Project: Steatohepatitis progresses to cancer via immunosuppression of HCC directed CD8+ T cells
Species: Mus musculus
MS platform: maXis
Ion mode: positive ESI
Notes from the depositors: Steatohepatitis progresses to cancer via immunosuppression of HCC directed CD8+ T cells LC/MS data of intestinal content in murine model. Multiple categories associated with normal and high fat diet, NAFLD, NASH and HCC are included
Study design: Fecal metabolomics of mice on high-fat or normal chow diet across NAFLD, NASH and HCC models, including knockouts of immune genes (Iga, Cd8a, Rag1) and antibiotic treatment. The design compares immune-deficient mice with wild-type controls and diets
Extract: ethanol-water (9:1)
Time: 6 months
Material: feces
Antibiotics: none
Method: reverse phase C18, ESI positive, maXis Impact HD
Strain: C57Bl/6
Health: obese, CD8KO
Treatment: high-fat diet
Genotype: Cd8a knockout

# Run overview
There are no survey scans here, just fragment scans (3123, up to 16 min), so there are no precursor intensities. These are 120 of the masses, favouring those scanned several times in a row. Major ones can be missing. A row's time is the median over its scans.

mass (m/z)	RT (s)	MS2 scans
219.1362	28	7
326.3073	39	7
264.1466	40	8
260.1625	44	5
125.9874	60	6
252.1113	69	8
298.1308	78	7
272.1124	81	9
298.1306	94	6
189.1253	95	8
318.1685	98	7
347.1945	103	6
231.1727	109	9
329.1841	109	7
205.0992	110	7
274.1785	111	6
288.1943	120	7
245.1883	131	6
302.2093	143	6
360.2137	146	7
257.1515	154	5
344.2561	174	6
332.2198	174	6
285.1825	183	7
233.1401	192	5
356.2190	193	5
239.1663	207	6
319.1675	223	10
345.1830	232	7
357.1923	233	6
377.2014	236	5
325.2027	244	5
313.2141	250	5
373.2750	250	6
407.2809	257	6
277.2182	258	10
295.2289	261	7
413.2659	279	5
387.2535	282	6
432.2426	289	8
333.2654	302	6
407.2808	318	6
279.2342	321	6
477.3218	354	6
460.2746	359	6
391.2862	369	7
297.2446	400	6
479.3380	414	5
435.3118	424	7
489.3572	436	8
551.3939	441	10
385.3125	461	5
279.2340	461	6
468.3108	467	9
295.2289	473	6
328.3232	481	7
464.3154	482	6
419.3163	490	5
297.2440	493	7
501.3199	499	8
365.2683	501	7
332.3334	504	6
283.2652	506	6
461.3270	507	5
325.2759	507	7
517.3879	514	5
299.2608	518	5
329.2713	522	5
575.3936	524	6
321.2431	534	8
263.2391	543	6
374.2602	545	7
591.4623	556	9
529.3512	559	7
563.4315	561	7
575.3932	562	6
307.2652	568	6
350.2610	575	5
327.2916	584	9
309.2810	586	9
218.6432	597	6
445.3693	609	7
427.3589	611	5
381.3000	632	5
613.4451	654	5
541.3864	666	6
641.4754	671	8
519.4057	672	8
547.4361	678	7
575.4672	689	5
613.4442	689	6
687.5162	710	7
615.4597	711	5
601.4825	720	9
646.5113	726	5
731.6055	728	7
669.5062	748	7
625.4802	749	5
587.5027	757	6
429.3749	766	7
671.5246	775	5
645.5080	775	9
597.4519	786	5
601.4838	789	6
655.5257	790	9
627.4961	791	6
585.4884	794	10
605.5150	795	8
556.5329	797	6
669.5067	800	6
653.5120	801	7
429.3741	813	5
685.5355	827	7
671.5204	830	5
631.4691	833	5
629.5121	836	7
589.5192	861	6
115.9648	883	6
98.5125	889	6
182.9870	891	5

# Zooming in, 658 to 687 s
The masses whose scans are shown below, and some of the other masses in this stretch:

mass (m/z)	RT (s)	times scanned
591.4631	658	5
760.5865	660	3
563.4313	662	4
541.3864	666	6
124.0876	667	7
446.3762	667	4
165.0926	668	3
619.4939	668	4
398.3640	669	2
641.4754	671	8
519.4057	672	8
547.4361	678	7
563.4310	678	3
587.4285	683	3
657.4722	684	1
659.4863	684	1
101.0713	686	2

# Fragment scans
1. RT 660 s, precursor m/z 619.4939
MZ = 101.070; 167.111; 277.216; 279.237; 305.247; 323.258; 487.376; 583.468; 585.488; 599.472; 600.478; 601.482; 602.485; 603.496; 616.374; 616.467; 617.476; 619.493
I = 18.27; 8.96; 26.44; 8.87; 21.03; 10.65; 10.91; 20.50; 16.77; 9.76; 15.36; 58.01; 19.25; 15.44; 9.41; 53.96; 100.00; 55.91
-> Mass differences fit H2O to 601.482. Tentative composition C38H67O6+.

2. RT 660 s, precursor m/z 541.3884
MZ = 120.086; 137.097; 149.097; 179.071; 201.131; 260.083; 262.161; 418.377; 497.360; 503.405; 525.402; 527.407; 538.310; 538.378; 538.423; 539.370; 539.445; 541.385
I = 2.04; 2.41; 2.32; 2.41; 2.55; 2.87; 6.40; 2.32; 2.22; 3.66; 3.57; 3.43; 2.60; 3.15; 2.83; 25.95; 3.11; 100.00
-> No confident match or formula.

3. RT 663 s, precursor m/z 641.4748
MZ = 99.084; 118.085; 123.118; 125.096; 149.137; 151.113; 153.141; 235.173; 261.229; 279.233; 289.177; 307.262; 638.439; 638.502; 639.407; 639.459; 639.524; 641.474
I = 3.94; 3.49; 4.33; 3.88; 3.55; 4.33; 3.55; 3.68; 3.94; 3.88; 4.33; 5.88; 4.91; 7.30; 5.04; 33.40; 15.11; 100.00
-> Tentative composition C38H66NaO6+. This ion alone may not settle the call.

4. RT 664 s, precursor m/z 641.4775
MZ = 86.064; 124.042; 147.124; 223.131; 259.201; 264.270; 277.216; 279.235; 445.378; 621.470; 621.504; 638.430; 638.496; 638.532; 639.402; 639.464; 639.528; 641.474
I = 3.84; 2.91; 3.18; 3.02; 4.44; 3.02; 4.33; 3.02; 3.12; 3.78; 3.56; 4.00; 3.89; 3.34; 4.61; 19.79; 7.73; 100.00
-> Tentative composition C40H65O6+. A better scan would help confirm this.

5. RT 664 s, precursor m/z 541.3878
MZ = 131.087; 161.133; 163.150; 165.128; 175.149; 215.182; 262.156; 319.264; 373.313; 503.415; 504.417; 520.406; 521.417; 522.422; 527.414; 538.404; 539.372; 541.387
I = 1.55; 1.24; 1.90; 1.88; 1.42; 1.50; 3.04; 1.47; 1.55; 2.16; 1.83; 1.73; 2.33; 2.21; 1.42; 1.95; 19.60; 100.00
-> Low-mass fragments fit 163.150 C12H19+. Tentative formulas, best first: C34H53O5+, score 0.10.

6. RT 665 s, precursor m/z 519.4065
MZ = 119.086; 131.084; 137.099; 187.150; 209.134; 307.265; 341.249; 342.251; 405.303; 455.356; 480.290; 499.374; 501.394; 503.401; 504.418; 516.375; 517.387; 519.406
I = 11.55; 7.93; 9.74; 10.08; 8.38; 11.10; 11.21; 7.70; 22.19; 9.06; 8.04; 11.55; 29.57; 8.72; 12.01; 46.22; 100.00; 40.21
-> Mass differences fit H2O to 501.394. Tentative composition C32H55O5+. A better scan would help confirm this.

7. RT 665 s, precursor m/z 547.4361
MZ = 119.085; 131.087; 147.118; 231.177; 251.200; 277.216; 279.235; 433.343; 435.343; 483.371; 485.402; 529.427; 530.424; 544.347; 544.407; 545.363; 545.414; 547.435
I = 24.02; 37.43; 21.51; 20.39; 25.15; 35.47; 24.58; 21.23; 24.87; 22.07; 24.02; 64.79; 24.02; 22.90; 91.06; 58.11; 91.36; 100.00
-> Mass differences fit H2O to 529.427. Tentative composition C34H59O5+. A better scan would help confirm this.

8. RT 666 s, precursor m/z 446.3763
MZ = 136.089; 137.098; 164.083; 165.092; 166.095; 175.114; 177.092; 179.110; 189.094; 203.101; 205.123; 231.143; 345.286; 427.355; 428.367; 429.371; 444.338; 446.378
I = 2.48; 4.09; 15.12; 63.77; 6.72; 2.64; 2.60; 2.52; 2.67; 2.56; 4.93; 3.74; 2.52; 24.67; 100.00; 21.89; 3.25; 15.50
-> Mass differences fit H2O to 428.367. Tentative formulas, best first: C27H48N3O2+, score 0.89; C25H53NO3P+, score 0.09. If right, neutral C27H47N3O2, [M+H]+.

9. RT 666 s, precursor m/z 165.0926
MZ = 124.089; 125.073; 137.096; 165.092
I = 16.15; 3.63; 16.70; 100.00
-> C10H13O2+; most likely C10H12O2 as [M+H]+. No structure assigned.
Candidates for C10H12O2 [M+H]+, with the chance of each: 5-oxo-1,2,3,6,7,7a-hexahydroindene-1-carbaldehyde, O=CC1CCC2=CC(=O)CCC21, p=0.07 | 4-oxotricyclo[3.3.1.03,7]nonane-1-carbaldehyde, O=CC12CC3CC(C1)C(C2)C3=O, p=0.06 | not listed, p=0.87

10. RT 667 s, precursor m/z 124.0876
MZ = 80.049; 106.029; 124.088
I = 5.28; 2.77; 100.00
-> C6H10N3+; most likely C6H9N3 as [M+H]+. No structure assigned. A better scan would help confirm this.
Candidates for C6H9N3 [M+H]+, with the chance of each: benzene-1,3,5-triamine, Nc1cc(N)cc(N)c1, p=0.22 | benzene-1,2,4-triamine, Nc1ccc(N)c(N)c1, p=0.05 | not listed, p=0.73

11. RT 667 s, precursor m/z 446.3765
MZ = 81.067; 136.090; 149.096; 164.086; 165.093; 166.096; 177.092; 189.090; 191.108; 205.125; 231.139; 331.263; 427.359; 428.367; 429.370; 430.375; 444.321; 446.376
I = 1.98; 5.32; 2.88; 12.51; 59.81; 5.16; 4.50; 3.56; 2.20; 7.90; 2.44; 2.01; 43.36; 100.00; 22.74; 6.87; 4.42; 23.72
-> Mass differences fit H2O to 428.367. Tentative formulas, best first: C27H48N3O2+, score 0.90. If right, neutral C27H47N3O2, [M+H]+.

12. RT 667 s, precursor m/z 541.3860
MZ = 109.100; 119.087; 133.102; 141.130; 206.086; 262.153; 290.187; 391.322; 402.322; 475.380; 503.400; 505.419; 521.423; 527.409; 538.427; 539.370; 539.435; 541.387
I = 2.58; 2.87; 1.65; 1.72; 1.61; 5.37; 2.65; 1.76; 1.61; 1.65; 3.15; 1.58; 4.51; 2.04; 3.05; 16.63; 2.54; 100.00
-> Tentative composition C34H53O5+. A better scan would help confirm this.

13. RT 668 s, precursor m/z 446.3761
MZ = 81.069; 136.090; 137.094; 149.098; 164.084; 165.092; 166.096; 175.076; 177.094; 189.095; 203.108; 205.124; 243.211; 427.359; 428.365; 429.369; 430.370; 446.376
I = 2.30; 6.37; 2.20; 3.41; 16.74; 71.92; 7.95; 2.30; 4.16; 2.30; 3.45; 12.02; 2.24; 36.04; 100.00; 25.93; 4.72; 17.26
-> Mass differences fit H2O to 428.365. Tentative formulas, best first: C27H48N3O2+, score 0.86; C25H53NO3P+, score 0.09. If right, neutral C27H47N3O2, [M+H]+.

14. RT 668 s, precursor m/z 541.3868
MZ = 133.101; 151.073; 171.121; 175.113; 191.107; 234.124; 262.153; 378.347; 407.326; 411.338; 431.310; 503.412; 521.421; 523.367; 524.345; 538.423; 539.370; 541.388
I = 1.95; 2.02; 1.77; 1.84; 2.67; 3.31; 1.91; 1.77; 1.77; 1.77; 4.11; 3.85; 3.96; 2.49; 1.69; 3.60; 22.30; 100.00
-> Tentative composition C34H53O5+. A better scan would help confirm this.

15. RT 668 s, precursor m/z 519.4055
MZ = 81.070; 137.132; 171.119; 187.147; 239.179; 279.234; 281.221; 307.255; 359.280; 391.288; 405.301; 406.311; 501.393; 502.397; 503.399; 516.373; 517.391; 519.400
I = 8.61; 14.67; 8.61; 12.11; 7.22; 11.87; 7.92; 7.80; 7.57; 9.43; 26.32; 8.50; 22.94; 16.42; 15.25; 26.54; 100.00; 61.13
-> Mass differences fit H2O to 501.393. Low-mass fragments fit 81.070 C6H9+. Tentative formulas, best first: C27H55N2O7+, score 0.11.

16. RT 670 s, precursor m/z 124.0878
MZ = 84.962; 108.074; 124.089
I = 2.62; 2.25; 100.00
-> Tentative composition C6H10N3+. A better scan would help confirm this.

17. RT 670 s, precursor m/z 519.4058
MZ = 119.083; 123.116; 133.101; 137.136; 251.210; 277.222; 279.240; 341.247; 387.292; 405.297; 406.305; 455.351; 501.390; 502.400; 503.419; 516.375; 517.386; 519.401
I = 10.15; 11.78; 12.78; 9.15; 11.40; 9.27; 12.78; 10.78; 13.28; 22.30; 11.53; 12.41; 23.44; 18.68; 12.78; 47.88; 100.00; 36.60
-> Tentative composition C32H55O5+. A better scan would help confirm this.

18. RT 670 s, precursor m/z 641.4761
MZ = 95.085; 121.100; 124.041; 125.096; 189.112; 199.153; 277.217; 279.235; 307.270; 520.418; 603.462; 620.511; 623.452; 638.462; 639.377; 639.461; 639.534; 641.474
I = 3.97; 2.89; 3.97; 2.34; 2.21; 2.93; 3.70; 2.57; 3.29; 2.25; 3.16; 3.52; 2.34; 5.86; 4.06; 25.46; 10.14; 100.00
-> Tentative composition C40H65O6+. A better scan would help confirm this.

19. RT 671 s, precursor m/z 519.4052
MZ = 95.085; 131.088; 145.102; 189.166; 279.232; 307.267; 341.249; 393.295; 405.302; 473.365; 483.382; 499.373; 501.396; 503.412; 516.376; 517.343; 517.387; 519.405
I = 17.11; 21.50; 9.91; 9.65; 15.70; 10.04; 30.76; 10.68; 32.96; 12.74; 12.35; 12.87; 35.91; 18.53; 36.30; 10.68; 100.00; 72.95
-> Mass differences fit H2O to 501.396, 2 H2O to 483.382, C2H6O to 473.365. Tentative composition C32H55O5+.

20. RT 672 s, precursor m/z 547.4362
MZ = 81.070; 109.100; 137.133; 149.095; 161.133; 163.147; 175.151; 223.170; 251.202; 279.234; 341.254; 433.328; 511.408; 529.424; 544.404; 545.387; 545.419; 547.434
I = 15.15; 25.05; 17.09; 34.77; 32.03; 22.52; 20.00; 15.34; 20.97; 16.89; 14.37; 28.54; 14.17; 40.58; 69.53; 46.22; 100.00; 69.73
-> Mass differences fit H2O to 529.424. Tentative composition C34H59O5+. A better scan would help confirm this.

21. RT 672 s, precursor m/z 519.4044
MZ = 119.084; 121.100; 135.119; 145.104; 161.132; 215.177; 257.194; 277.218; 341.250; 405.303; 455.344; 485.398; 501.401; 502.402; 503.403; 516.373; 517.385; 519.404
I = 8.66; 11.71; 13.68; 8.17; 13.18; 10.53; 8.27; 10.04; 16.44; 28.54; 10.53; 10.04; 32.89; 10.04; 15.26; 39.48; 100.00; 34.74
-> Tentative composition C32H55O5+. A better scan would help confirm this.

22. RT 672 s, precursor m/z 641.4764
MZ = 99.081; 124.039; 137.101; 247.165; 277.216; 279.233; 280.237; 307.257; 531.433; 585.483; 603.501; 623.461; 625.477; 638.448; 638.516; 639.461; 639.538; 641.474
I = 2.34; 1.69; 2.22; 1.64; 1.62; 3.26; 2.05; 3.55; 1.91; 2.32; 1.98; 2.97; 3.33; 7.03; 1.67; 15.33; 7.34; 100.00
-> Tentative composition C40H65O6+. A better scan would help confirm this.

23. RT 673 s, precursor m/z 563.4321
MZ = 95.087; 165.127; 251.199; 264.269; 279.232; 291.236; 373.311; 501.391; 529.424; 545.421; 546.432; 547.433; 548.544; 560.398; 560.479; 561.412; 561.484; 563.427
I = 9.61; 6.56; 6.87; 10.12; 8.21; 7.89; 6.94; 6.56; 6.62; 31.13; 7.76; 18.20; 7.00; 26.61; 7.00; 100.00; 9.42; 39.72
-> Mass differences fit H2O to 545.421. Tentative composition C34H59O6+.

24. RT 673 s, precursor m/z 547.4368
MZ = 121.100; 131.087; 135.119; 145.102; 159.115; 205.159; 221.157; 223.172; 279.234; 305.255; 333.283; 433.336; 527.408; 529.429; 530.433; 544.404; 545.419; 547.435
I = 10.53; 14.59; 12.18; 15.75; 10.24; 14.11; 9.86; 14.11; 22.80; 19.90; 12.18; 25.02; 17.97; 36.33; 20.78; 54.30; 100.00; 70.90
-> Mass differences fit H2O to 529.429. Tentative composition C34H59O5+.

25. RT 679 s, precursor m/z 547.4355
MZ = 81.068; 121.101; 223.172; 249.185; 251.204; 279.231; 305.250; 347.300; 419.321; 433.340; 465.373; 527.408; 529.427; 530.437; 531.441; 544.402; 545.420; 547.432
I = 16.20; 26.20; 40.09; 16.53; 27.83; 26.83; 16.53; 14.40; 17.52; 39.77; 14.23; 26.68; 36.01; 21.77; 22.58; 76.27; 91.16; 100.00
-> Mass differences fit H2O to 529.427.

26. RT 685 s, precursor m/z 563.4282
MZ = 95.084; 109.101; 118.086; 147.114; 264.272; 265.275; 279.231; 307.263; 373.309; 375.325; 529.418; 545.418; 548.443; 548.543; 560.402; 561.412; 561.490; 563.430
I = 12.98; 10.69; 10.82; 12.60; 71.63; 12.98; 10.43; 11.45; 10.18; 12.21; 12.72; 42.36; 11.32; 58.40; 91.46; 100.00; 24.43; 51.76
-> Mass differences fit H2O to 545.418. Low-mass fragments fit 118.086 C5H12NO2+. Tentative formulas, best first: C29H59N2O8+, score 0.44.

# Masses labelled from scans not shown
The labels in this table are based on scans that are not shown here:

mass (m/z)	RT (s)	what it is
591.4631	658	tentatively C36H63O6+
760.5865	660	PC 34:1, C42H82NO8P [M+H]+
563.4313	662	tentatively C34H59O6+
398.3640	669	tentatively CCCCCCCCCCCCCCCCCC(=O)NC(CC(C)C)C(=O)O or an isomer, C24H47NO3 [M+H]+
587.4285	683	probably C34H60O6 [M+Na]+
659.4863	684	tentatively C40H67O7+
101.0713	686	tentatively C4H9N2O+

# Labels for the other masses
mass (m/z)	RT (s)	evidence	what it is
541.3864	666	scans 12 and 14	tentatively C34H53O5+
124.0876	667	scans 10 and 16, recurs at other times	probably C6H9N3 [M+H]+ (perhaps background, or a peak's tail)
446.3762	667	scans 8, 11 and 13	unassigned
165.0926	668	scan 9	probably C10H12O2 [M+H]+
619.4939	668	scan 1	tentatively C38H67O6+
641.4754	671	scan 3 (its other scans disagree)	tentatively C38H66NaO6+
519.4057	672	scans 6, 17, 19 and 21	tentatively C32H55O5+
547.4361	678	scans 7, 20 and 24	tentatively C34H59O5+
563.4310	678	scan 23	tentatively C34H59O6+
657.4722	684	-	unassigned